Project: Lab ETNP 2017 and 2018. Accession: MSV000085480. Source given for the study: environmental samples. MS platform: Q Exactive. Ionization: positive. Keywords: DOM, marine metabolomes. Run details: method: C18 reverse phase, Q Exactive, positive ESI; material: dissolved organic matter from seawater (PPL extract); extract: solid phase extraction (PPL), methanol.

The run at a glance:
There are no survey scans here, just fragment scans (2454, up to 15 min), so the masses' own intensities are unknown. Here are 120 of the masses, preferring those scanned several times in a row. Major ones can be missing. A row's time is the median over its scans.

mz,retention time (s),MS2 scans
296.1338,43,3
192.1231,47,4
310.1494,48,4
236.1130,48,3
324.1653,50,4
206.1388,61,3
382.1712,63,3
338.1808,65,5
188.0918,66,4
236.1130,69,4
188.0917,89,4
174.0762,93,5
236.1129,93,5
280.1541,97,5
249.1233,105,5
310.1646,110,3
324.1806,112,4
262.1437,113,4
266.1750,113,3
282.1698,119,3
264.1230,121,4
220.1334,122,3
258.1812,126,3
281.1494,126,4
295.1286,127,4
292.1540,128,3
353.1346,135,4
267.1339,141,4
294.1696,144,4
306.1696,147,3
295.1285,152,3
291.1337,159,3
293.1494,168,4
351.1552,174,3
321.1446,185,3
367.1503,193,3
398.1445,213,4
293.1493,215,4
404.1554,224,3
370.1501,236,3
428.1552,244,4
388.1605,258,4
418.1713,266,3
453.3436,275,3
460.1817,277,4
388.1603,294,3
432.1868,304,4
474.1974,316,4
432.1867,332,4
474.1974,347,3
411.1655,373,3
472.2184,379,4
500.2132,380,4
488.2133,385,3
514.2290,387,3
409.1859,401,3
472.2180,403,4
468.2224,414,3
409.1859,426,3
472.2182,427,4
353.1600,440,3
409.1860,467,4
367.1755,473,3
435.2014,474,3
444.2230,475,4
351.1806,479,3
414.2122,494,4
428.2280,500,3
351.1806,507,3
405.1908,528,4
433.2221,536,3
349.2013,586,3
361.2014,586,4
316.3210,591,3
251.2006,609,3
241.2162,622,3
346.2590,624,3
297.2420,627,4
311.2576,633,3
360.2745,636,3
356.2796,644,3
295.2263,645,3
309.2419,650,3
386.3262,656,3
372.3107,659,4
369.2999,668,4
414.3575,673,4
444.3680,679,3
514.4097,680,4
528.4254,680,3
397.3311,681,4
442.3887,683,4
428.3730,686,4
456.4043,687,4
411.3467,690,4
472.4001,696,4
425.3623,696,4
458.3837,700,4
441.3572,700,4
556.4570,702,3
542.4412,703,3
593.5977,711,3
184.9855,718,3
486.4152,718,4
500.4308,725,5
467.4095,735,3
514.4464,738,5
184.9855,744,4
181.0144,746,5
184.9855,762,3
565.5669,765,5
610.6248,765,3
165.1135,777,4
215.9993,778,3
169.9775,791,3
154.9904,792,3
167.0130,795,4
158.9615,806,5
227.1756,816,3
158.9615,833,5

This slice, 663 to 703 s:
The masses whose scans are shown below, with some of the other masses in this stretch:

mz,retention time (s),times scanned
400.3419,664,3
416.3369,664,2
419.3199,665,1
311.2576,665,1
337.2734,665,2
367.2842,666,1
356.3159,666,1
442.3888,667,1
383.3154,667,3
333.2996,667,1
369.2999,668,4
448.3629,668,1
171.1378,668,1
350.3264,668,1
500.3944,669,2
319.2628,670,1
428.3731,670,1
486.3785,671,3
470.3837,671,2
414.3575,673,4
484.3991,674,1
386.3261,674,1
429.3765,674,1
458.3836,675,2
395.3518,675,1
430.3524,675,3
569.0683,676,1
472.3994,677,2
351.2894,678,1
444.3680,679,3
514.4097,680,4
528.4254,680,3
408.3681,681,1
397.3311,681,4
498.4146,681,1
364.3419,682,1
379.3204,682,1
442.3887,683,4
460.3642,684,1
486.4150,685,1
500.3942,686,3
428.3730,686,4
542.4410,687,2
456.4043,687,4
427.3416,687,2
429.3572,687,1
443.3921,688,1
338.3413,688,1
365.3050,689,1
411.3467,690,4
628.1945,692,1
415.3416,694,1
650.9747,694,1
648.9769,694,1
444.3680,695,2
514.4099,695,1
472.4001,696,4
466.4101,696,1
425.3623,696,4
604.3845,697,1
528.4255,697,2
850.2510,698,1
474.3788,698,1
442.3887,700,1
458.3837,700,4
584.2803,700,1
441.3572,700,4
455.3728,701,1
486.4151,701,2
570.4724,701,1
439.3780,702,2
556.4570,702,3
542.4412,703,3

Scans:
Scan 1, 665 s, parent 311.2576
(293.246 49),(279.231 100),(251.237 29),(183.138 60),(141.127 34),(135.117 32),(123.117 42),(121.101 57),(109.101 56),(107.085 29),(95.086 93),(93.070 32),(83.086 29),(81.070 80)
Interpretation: Likely the lipid FA 18:2;O methyl ester (C19H34O3, [M+H]+). Confidence 0.79.
Peaks: 81.070 = C6H9+ | 83.086 = C6H11+ | 93.070 = C7H9+ | 95.086 = C7H11+ | 107.085 = C8H11+ | 109.101 = C8H13+ | 121.101 = C9H13+ (C10H22O3 lost) | 123.117 = C9H15+ (C10H20O3 lost) | 135.117 = C10H15+ (C9H20O3 lost) | 141.127 = C9H17O+ (C10H18O2 lost) | 183.138 = C11H19O2+ (C8H16O lost) | 251.237 = C17H31O+ (C2H4O2 lost) | 279.231 = C18H31O2+ (CH4O lost) | 293.246 = C19H33O2+ (H2O lost)

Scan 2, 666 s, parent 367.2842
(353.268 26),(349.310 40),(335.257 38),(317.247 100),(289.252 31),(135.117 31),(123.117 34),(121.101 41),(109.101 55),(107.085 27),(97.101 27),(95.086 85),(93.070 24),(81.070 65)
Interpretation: The ion is best explained as C22H39O4+.
Peaks: 81.070 = C6H9+ | 93.070 = C7H9+ | 95.086 = C7H11+ | 97.101 = C7H13+ | 107.085 = C8H11+ | 109.101 = C8H13+ | 121.101 = C9H13+ | 123.117 = C9H15+ | 135.117 = C10H15+ | 289.252 = C20H33O+ (C2H6O3 lost) | 317.247 = C21H33O2+ | 335.257 = C21H35O3+ (CH4O lost) | 353.268 = C21H37O4+ (CH2 lost)

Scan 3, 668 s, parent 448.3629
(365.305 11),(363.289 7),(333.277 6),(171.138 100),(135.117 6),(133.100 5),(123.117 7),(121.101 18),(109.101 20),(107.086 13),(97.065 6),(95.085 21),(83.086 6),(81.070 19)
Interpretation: Likely formula C24H46O6 ([M+NH4]+, ion C24H50NO6+). Confidence 0.72.
Peaks: 81.070 = C6H9+ | 83.086 = C6H11+ | 95.085 = C7H11+ | 97.065 = C6H9O+ | 107.086 = C8H11+ | 109.101 = C8H13+ | 121.101 = C9H13+ | 123.117 = C9H15+ | 133.100 = C10H13+ | 135.117 = C10H15+ | 171.138 = C10H19O2+ | 333.277 = C22H37O2+ | 363.289 = C23H39O3+ | 365.305 = C23H41O3+

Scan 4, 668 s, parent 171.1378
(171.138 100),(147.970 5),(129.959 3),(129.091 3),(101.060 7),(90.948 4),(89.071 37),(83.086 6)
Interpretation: Likely formula C10H18O2 ([M+H]+, ion C10H19O2+).

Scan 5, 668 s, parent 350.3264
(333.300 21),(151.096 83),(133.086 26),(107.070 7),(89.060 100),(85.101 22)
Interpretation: Tentatively 2-[2-(2-tridecoxyethoxy)ethoxy]ethanol, CCCCCCCCCCCCCOCCOCCOCCO or a related isomer (C19H40O4, [M+NH4]+). Confidence 0.55. Likely class: Organooxygen compounds.
Peaks: 85.101 = C6H13+ | 107.070 = C4H11O3+ | 151.096 = C6H15O4+ (C13H29N lost) | 333.300 = C19H41O4+ (NH3 lost)

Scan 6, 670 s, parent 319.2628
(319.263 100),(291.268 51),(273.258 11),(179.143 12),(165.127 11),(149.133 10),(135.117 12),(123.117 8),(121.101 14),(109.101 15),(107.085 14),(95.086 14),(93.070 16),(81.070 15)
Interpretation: The ion is C21H35O2+. Confidence 1.00.
Peaks: 81.070 = C6H9+ | 93.070 = C7H9+ | 95.086 = C7H11+ | 107.085 = C8H11+ | 109.101 = C8H13+ | 121.101 = C9H13+ (C12H22O2 lost) | 123.117 = C9H15+ (C12H20O2 lost) | 135.117 = C10H15+ (C11H20O2 lost) | 149.133 = C11H17+ (C10H18O2 lost) | 165.127 = C11H17O+ (C10H18O lost) | 179.143 = C12H19O+ (C9H16O lost) | 273.258 = C20H33+ (CH2O2 lost) | 291.268 = C20H35O+ (CO lost) | 319.263 = precursor

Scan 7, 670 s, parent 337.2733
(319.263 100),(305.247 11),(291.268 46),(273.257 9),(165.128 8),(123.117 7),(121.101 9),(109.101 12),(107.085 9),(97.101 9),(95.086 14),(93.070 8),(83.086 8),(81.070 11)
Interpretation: Level 3: related to the [M+H-2H2O]+ ion of bempedoic acid, CC(C)(CCCCCC(O)CCCCCC(C)(C)C(=O)O)C(=O)O, with +C2H4 (+28.0313 Da). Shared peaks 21, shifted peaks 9. Ion formula C21H37O3+. Treat the relationship as a lead only.
Peaks: 81.070 = C6H9+ | 83.086 = C6H11+ | 93.070 = C7H9+ | 95.086 = C7H11+ | 97.101 = C7H13+ | 107.085 = C8H11+ | 109.101 = C8H13+ | 121.101 = C9H13+ | 123.117 = C9H15+ | 165.128 = C11H17O+ (C10H20O2 lost) | 273.257 = C20H33+ (CH2O2 + H2O lost) | 291.268 = C20H35O+ (CH2O2 lost) | 319.263 = C21H35O2+ (H2O lost)

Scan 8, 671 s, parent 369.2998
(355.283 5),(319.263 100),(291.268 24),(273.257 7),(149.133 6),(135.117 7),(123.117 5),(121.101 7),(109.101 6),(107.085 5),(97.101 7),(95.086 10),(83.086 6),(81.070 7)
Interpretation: Likely formula C22H40O4 ([M+H]+, ion C22H41O4+). Confidence 0.87. Likely class: Fatty Acyls.
Peaks: 81.070 = C6H9+ | 83.086 = C6H11+ | 95.086 = C7H11+ | 97.101 = C7H13+ | 107.085 = C8H11+ | 109.101 = C8H13+ | 121.101 = C9H13+ | 123.117 = C9H15+ | 135.117 = C10H15+ | 149.133 = C11H17+ | 273.257 = C20H33+ | 291.268 = C20H35O+ (C2H6O3 lost) | 319.263 = C21H35O2+ | 355.283 = C21H39O4+ (CH2 lost)

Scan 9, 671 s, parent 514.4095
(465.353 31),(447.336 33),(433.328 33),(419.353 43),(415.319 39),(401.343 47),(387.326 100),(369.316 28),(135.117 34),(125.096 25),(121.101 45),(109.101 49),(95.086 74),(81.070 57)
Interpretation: Likely formula C29H52O6 ([M+NH4]+, ion C29H56NO6+). Confidence 0.98.
Peaks: 81.070 = C6H9+ | 95.086 = C7H11+ | 109.101 = C8H13+ | 121.101 = C9H13+ | 125.096 = C8H13O+ | 135.117 = C10H15+ | 369.316 = C26H41O+ | 387.326 = C26H43O2+ | 401.343 = C27H45O2+ | 415.319 = C27H43O3+ | 419.353 = C27H47O3+

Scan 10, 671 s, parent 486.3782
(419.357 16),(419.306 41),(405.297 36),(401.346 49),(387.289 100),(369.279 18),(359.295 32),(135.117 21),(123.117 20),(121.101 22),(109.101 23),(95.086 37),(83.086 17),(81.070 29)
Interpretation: Likely formula C27H48O6 ([M+NH4]+, ion C27H52NO6+). Confidence 0.97.
Peaks: 81.070 = C6H9+ | 83.086 = C6H11+ | 95.086 = C7H11+ | 109.101 = C8H13+ | 121.101 = C9H13+ | 123.117 = C9H15+ | 135.117 = C10H15+ | 359.295 = C24H39O2+ | 369.279 = C25H37O2+ | 387.289 = C25H39O3+

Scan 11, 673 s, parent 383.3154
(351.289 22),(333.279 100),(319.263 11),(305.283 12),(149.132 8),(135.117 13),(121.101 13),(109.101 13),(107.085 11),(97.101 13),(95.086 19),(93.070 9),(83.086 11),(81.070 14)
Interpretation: Likely formula C23H42O4 ([M+H]+, ion C23H43O4+). Confidence 0.79.
Peaks: 81.070 = C6H9+ | 83.086 = C6H11+ | 93.070 = C7H9+ | 95.086 = C7H11+ | 97.101 = C7H13+ | 107.085 = C8H11+ | 109.101 = C8H13+ | 121.101 = C9H13+ | 135.117 = C10H15+ | 149.132 = C11H17+ | 305.283 = C21H37O+ (C2H6O3 lost) | 319.263 = C21H35O2+ | 333.279 = C22H37O2+ | 351.289 = C22H39O3+ (CH4O lost)

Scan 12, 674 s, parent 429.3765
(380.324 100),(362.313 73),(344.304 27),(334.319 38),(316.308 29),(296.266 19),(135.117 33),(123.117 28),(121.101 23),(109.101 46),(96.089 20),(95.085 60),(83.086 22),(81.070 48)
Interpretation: Likely formula C25H46O4 ([M+NH4]+, ion C25H50NO4+). What was isolated is the M+1 isotope of that ion. Confidence 0.85.

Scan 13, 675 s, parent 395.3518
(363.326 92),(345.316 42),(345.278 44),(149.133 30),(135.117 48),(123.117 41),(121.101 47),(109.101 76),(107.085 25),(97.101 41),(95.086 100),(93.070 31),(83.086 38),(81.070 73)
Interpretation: The ion is C25H47O3+. Confidence 0.98.
Peaks: 81.070 = C6H9+ | 83.086 = C6H11+ | 93.070 = C7H9+ | 95.086 = C7H11+ | 97.101 = C7H13+ | 107.085 = C8H11+ | 109.101 = C8H13+ | 121.101 = C9H13+ | 123.117 = C9H15+ | 135.117 = C10H15+ | 149.133 = C11H17+ | 345.316 = C24H41O+ | 363.326 = C24H43O2+ (CH4O lost)

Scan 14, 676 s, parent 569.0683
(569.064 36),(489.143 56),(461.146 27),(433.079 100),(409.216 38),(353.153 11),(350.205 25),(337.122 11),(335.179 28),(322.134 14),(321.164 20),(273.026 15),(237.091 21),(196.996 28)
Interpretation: Best ion formula, uncertain: C29H31Br2O2+. This scan alone may not settle the call. Confidence 0.73.
Peaks: 196.996 = C9H10Br+ | 237.091 = C16H13O2+ | 273.026 = C15H14Br+ | 433.079 = C25H22BrO2+ (C4H9Br lost) | 461.146 = C28H30BrO+ (CHBrO lost) | 489.143 = C29H30BrO2+ (HBr lost) | 569.064 = precursor

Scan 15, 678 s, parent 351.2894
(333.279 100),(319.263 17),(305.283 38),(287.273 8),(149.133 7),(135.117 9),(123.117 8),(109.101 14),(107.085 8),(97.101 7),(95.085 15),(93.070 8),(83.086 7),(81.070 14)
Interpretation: Level 3: related to the [M+H-2H2O]+ ion of bempedoic acid, CC(C)(CCCCCC(O)CCCCCC(C)(C)C(=O)O)C(=O)O, with +C3H6 (+42.0470 Da). 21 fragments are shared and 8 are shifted. Ion formula C22H39O3+. The scaffold is a hypothesis.
Peaks: 81.070 = C6H9+ | 83.086 = C6H11+ | 93.070 = C7H9+ | 95.085 = C7H11+ | 97.101 = C7H13+ | 107.085 = C8H11+ | 109.101 = C8H13+ | 123.117 = C9H15+ | 135.117 = C10H15+ | 149.133 = C11H17+ | 287.273 = C21H35+ (CH2O2 + H2O lost) | 305.283 = C21H37O+ (CH2O2 lost) | 333.279 = C22H37O2+ (H2O lost)

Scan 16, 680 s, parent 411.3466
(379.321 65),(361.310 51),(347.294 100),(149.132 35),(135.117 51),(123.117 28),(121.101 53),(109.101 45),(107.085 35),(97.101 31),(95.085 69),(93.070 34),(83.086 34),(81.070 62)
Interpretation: Likely formula C25H46O4 ([M+H]+, ion C25H47O4+). Confidence 0.93. Likely class: Fatty Acyls.
Chance of each structure for C25H46O4 [M+H]+: COC(=O)CCCCCCCCCC=CCCCCCCCCCCC(=O)OC (in silico): 0.14 | not listed: 0.86
Peaks: 81.070 = C6H9+ | 83.086 = C6H11+ | 93.070 = C7H9+ | 95.085 = C7H11+ | 97.101 = C7H13+ | 107.085 = C8H11+ | 109.101 = C8H13+ | 121.101 = C9H13+ | 123.117 = C9H15+ | 135.117 = C10H15+ | 149.132 = C11H17+ | 347.294 = C23H39O2+ | 361.310 = C24H41O2+ | 379.321 = C24H43O3+ (CH4O lost)

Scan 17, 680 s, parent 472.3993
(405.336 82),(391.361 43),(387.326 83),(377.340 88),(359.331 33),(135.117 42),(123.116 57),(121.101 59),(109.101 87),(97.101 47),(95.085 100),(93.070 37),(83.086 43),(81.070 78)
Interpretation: Likely formula C27H50O5 ([M+NH4]+, ion C27H54NO5+). Confidence 0.95.
Peaks: 81.070 = C6H9+ | 83.086 = C6H11+ | 93.070 = C7H9+ | 95.085 = C7H11+ | 97.101 = C7H13+ | 109.101 = C8H13+ | 121.101 = C9H13+ | 123.116 = C9H15+ | 135.117 = C10H15+ | 359.331 = C25H43O+ | 377.340 = C25H45O2+ | 387.326 = C26H43O2+ | 405.336 = C26H45O3+

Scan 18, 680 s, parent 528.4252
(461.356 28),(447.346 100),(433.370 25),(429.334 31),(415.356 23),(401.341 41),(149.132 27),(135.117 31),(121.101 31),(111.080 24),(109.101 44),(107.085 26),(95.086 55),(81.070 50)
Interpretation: Likely formula C30H54O6 ([M+NH4]+, ion C30H58NO6+). Confidence 0.99.
Peaks: 81.070 = C6H9+ | 95.086 = C7H11+ | 107.085 = C8H11+ | 109.101 = C8H13+ | 111.080 = C7H11O+ | 121.101 = C9H13+ | 135.117 = C10H15+ | 149.132 = C11H17+ | 401.341 = C27H45O2+ | 415.356 = C28H47O2+ | 429.334 = C28H45O3+ | 433.370 = C28H49O3+ | 447.346 = C28H47O4+

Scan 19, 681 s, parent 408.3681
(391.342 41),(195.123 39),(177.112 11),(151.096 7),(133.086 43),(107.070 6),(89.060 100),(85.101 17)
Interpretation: Tentatively 2-[2-[2-(2-tetradecoxyethoxy)ethoxy]ethoxy]ethanol, CCCCCCCCCCCCCCOCCOCCOCCOCCO or a related isomer (C22H46O5, [M+NH4]+). Confidence 0.69. Likely class: Organooxygen compounds.
Peaks: 85.101 = C6H13+ | 107.070 = C4H11O3+ | 151.096 = C6H15O4+ | 195.123 = C8H19O5+ | 391.342 = C22H47O5+ (NH3 lost)

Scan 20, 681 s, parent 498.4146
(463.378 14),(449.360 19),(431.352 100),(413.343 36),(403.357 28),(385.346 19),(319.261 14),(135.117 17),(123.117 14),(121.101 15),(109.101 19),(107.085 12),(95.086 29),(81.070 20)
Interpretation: Likely formula C29H52O5 ([M+NH4]+, ion C29H56NO5+). Confidence 0.94.
Peaks: 81.070 = C6H9+ | 95.086 = C7H11+ | 107.085 = C8H11+ | 109.101 = C8H13+ | 121.101 = C9H13+ | 123.117 = C9H15+ | 135.117 = C10H15+ | 385.346 = C27H45O+ | 403.357 = C27H47O2+ | 413.343 = C28H45O2+ | 431.352 = C28H47O3+ | 449.360 = C28H49O4+ | 463.378 = C29H51O4+ (H2O + NH3 lost)

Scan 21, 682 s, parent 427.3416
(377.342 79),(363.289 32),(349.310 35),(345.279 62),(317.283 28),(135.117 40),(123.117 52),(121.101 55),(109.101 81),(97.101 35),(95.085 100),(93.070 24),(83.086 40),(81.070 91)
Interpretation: Likely formula C25H46O5 ([M+H]+, ion C25H47O5+). Confidence 0.87.
Peaks: 81.070 = C6H9+ | 83.086 = C6H11+ | 93.070 = C7H9+ | 95.085 = C7H11+ | 97.101 = C7H13+ | 109.101 = C8H13+ | 121.101 = C9H13+ | 123.117 = C9H15+ | 135.117 = C10H15+ | 317.283 = C22H37O+ | 345.279 = C23H37O2+ | 349.310 = C23H41O2+ (C2H6O3 lost) | 363.289 = C23H39O3+

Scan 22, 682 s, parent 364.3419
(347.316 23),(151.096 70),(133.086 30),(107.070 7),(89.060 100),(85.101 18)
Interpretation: Tentatively 2-[2-(2-tetradecoxyethoxy)ethoxy]ethanol, CCCCCCCCCCCCCCOCCOCCOCCO or a related isomer (C20H42O4, [M+NH4]+). Confidence 0.61. Likely class: Organooxygen compounds.
Peaks: 85.101 = C6H13+ | 107.070 = C4H11O3+ | 151.096 = C6H15O4+ | 347.316 = C20H43O4+ (NH3 lost)

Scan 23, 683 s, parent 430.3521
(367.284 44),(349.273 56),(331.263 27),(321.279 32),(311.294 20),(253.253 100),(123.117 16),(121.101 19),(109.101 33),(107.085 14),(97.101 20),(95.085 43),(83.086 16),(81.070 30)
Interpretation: Likely formula C24H44O5 ([M+NH4]+, ion C24H48NO5+). Confidence 0.91.
Peaks: 81.070 = C6H9+ | 83.086 = C6H11+ | 95.085 = C7H11+ | 97.101 = C7H13+ | 107.085 = C8H11+ | 109.101 = C8H13+ | 121.101 = C9H13+ | 123.117 = C9H15+ | 253.253 = C17H33O+ (C7H15NO4 lost) | 311.294 = C20H39O2+ (C4H9NO3 lost) | 321.279 = C21H37O2+ | 331.263 = C22H35O2+ | 349.273 = C22H37O3+ | 367.284 = C22H39O4+

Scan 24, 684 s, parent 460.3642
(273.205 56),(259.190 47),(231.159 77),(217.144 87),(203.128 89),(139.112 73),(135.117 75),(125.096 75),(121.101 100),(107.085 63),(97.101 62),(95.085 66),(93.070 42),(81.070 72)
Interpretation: Likely formula C25H46O6 ([M+NH4]+, ion C25H50NO6+). Confidence 0.89.
Peaks: 81.070 = C6H9+ | 93.070 = C7H9+ | 95.085 = C7H11+ | 97.101 = C7H13+ | 107.085 = C8H11+ | 121.101 = C9H13+ | 125.096 = C8H13O+ | 135.117 = C10H15+ | 139.112 = C9H15O+ | 203.128 = C10H19O4+ | 217.144 = C11H21O4+ | 231.159 = C12H23O4+ | 259.190 = C14H27O4+ | 273.205 = C15H29O4+ (C10H21NO2 lost)

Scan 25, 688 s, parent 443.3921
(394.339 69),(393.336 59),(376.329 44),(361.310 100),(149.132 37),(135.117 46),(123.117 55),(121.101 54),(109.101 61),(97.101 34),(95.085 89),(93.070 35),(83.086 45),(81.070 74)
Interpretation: Likely formula C26H48O4 ([M+NH4]+, ion C26H52NO4+). What was isolated is the M+1 isotope of that ion. Confidence 0.82.

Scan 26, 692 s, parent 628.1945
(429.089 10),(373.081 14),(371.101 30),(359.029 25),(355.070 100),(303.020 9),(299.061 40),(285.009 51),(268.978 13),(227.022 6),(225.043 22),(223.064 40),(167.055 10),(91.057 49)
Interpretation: Likely siloxane background ion. Confidence 0.95.

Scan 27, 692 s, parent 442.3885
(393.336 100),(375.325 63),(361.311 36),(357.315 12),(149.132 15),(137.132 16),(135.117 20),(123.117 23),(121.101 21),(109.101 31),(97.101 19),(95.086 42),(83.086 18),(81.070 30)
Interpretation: A weak lead: FA 25:2;O2 methyl ester, C26H48O4, [M+NH4]+. Confidence 0.54.
Peaks: 81.070 = C6H9+ | 83.086 = C6H11+ | 95.086 = C7H11+ | 97.101 = C7H13+ | 109.101 = C8H13+ | 121.101 = C9H13+ | 123.117 = C9H15+ | 135.117 = C10H15+ | 137.132 = C10H17+ | 149.132 = C11H17+ | 357.315 = C25H41O+ | 361.311 = C24H41O2+ | 375.325 = C25H43O2+ | 393.336 = C25H45O3+

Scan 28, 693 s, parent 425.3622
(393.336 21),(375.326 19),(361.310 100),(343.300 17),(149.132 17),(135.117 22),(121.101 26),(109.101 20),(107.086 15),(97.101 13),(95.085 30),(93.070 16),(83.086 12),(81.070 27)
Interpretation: Tentatively dimethyl tetracos-12-enedioate, COC(=O)CCCCCCCCCCC=CCCCCCCCCCCC(=O)OC or a related isomer (C26H48O4, [M+H]+). Confidence 0.51. Likely class: Fatty Acyls.
Chance of each structure for C26H48O4 [M+H]+: dimethyl tetracos-12-enedioate, COC(=O)CCCCCCCCCCC=CCCCCCCCCCCC(=O)OC: 0.35 | not listed: 0.65
Peaks: 81.070 = C6H9+ | 83.086 = C6H11+ | 93.070 = C7H9+ | 95.085 = C7H11+ | 97.101 = C7H13+ | 107.086 = C8H11+ | 109.101 = C8H13+ | 121.101 = C9H13+ | 135.117 = C10H15+ | 149.132 = C11H17+ | 343.300 = C24H39O+ | 361.310 = C24H41O2+ | 375.326 = C25H43O2+ | 393.336 = C25H45O3+ (CH4O lost)

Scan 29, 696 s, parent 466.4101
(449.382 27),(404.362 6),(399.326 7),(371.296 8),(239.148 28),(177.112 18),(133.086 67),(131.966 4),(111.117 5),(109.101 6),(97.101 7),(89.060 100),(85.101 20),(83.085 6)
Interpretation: Tentatively CCCCCCCCCCCCCCCOCCOCCOCCOCCOCCO or a related isomer (C25H52O6, [M+NH4]+). Confidence 0.52. Likely class: Organooxygen compounds.
Peaks: 83.085 = C6H11+ | 85.101 = C6H13+ | 97.101 = C7H13+ | 109.101 = C8H13+ | 111.117 = C8H15+ | 239.148 = C10H23O6+ | 449.382 = C25H53O6+ (NH3 lost)

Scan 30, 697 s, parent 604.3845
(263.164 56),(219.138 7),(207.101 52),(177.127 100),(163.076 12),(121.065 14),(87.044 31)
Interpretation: Likely Cc1cc(CCC(=O)OCCOCCOCCOC(=O)CCc2cc(C)c(O)c(C(C)(C)C)c2)cc(C(C)(C)C)c1O (C34H50O8, [M+NH4]+). Confidence 0.85. Likely class: Benzene and substituted derivatives.
Chance of each structure for C34H50O8 [M+NH4]+: Cc1cc(CCC(=O)OCCOCCOCCOC(=O)CCc2cc(C)c(O)c(C(C)(C)C)c2)cc(C(C)(C)C)c1O: 0.85 | not listed: 0.15
Peaks: 87.044 = C4H7O2+ | 121.065 = C8H9O+ | 163.076 = C10H11O2+ | 177.127 = C12H17O+ from *Cc1cc(C)c(O)c(C(C)(C)C)c1 | 207.101 = C12H15O3+ | 219.138 = C14H19O2+ from *C(=O)CCc1cc(C)c(O)c(C(C)(C)C)c1 | 263.164 = C16H23O3+ from *CCOC(=O)CCc1cc(C)c(O)c(C(C)(C)C)c1

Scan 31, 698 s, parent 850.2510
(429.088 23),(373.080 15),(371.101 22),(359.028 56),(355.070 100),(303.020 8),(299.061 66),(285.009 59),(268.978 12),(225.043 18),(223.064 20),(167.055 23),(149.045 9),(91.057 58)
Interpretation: Likely siloxane background ion. Confidence 0.95.

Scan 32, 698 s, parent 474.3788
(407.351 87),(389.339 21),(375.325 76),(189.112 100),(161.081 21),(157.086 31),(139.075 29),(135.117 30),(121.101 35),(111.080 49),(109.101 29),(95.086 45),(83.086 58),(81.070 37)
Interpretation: Best ion formula, uncertain: C26H52NO6+. Confidence 0.54.
Peaks: 81.070 = C6H9+ | 83.086 = C6H11+ | 95.086 = C7H11+ | 109.101 = C8H13+ | 111.080 = C7H11O+ | 121.101 = C9H13+ | 135.117 = C10H15+ | 139.075 = C8H11O2+ | 157.086 = C8H13O3+ | 161.081 = C7H13O4+ | 189.112 = C9H17O4+ | 375.325 = C25H43O2+

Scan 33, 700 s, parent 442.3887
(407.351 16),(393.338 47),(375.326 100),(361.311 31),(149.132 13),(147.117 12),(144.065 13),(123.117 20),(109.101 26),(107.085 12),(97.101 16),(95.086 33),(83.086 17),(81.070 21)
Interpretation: Appears at about the same time as scan 28, and the two masses fit one molecule, C26H48O4, as [M+H]+ there and [M+NH4]+ here. A weak lead: FA 25:2;O2 methyl ester, C26H48O4, [M+NH4]+. Confidence 0.53.
Peaks: 81.070 = C6H9+ | 83.086 = C6H11+ | 95.086 = C7H11+ | 97.101 = C7H13+ | 107.085 = C8H11+ | 109.101 = C8H13+ | 123.117 = C9H15+ | 147.117 = C11H15+ | 149.132 = C11H17+ | 361.311 = C24H41O2+ | 375.326 = C25H43O2+ | 393.338 = C25H45O3+ | 407.351 = C26H47O3+ (H2O + NH3 lost)

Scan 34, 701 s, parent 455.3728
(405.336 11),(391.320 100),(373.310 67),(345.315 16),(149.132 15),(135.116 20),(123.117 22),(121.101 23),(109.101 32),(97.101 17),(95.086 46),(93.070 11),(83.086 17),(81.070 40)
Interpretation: Likely formula C27H50O5 ([M+H]+, ion C27H51O5+). Confidence 0.79.
Peaks: 81.070 = C6H9+ | 83.086 = C6H11+ | 93.070 = C7H9+ | 95.086 = C7H11+ | 97.101 = C7H13+ | 109.101 = C8H13+ | 121.101 = C9H13+ | 123.117 = C9H15+ | 135.116 = C10H15+ | 149.132 = C11H17+ | 345.315 = C24H41O+ | 373.310 = C25H41O2+ | 391.320 = C25H43O3+ | 405.336 = C26H45O3+

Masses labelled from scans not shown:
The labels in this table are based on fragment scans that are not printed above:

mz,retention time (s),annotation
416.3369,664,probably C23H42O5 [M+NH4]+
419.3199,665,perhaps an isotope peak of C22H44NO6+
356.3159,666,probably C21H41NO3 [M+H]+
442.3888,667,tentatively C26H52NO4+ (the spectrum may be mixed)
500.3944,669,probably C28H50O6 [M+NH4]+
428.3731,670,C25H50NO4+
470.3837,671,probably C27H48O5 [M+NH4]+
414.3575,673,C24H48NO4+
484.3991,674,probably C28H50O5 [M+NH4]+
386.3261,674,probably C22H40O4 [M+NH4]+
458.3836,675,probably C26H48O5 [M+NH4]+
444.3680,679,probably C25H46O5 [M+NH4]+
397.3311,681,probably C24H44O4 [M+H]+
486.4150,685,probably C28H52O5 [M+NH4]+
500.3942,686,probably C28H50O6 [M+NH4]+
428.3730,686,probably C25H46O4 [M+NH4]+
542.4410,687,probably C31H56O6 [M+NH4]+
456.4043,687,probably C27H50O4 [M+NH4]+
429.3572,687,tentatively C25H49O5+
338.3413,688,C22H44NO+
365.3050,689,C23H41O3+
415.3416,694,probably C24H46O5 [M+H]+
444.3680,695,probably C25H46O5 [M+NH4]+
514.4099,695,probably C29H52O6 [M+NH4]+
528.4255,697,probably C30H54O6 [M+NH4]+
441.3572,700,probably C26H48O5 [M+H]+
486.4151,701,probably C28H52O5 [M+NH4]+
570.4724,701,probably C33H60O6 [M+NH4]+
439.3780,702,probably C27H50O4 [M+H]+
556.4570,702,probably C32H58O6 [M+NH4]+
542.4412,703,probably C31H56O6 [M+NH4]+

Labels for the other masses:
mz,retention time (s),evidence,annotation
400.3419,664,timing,probably [M+NH4]+ of the molecule that gives 383.3154 (C23H42O4)
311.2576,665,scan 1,"likely FA 18:2;O methyl ester, C19H34O3 [M+H]+"
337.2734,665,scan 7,C21H37O3+
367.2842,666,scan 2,C22H39O4+
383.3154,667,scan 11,probably C23H42O4 [M+H]+
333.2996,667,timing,"probably [M+H]+ of the molecule that gives 350.3264 (tentatively 2-[2-(2-tridecoxyethoxy)ethoxy]ethanol or an isomer), usually a lab contaminant"
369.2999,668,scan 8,probably C22H40O4 [M+H]+
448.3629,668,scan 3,probably C24H46O6 [M+NH4]+
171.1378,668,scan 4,probably C10H18O2 [M+H]+
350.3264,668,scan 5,"tentatively 2-[2-(2-tridecoxyethoxy)ethoxy]ethanol or an isomer, C19H40O4 [M+NH4]+, usually a lab contaminant"
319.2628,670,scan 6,C21H35O2+
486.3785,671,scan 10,probably C27H48O6 [M+NH4]+
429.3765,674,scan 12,perhaps an isotope peak of C25H50NO4+
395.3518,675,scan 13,C25H47O3+
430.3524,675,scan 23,probably C24H44O5 [M+NH4]+
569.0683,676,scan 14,tentatively C29H31Br2O2+
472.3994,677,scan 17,probably C27H50O5 [M+NH4]+
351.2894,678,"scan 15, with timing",probably [M+H-H2O]+ of the molecule that gives 386.3261 (C22H40O4)
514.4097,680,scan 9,probably C29H52O6 [M+NH4]+
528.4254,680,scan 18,probably C30H54O6 [M+NH4]+
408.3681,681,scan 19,"tentatively 2-[2-[2-(2-tetradecoxyethoxy)ethoxy]ethoxy]ethanol or an isomer, C22H46O5 [M+NH4]+, usually a lab contaminant"
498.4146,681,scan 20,probably C29H52O5 [M+NH4]+
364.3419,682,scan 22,"tentatively 2-[2-(2-tetradecoxyethoxy)ethoxy]ethanol or an isomer, C20H42O4 [M+NH4]+, usually a lab contaminant"
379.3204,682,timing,probably [M+H-H2O]+ of the molecule that gives 397.3311 (C24H44O4)
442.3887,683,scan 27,"tentatively FA 25:2;O2 methyl ester, C26H48O4 [M+NH4]+"
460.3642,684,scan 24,probably C25H46O6 [M+NH4]+
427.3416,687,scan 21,probably C25H46O5 [M+H]+
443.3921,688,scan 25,perhaps an isotope peak of C26H52NO4+
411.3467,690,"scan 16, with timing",probably [M+H]+ of the molecule that gives 428.3730 (C25H46O4)
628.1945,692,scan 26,probably a siloxane background ion
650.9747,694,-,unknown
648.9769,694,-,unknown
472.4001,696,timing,probably [M+NH4]+ of the molecule that gives 455.3728 (C27H50O5)
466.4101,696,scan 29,"tentatively CCCCCCCCCCCCCCCOCCOCCOCCOCCOCCO or an isomer, C25H52O6 [M+NH4]+, usually a lab contaminant"
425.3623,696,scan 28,"tentatively dimethyl tetracos-12-enedioate or an isomer, C26H48O4 [M+H]+"
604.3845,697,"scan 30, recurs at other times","likely Cc1cc(CCC(=O)OCCOCCOCCOC(=O)CCc2cc(C)c(O)c(C(C)(C)C)c2)cc(C(C)(C)C)c1O, C34H50O8 [M+NH4]+, usually a lab contaminant (perhaps background, or a peak's tail)"
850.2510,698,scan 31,probably a siloxane background ion
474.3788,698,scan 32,tentatively C26H52NO6+
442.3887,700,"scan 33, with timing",probably [M+NH4]+ of the molecule that gives 425.3623 (tentatively dimethyl tetracos-12-enedioate or an isomer)
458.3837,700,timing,probably [M+NH4]+ of the molecule that gives 441.3572 (C26H48O5)
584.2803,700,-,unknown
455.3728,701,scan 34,probably C27H50O5 [M+H]+

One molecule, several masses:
- At 667 s, 2 masses probably come from one molecule, C23H42O4: 383.3154 [M+H]+ and 400.3419 [M+NH4]+.
- At 668 s, 2 masses probably come from one molecule, tentatively 2-[2-(2-tridecoxyethoxy)ethoxy]ethanol or an isomer (C19H40O4), usually a lab contaminant: 350.3264 [M+NH4]+ and 333.2996 [M+H]+.
- At 674 s, 2 masses probably come from one molecule, C22H40O4: 386.3261 [M+NH4]+ and 351.2894 [M+H-H2O]+.
- At 681 s, 2 masses probably come from one molecule, C24H44O4: 397.3311 [M+H]+ and 379.3204 [M+H-H2O]+.
- At 686 s, 2 masses probably come from one molecule, C25H46O4: 428.3730 [M+NH4]+ and 411.3467 [M+H]+.
- At 696 s, 2 masses probably come from one molecule, tentatively dimethyl tetracos-12-enedioate or an isomer (C26H48O4): 425.3623 [M+H]+ and 442.3887 [M+NH4]+.
- At 700 s, 2 masses probably come from one molecule, C26H48O5: 441.3572 [M+H]+ and 458.3837 [M+NH4]+.
- At 701 s, 2 masses probably come from one molecule, C27H50O5: 455.3728 [M+H]+ and 472.4001 [M+NH4]+.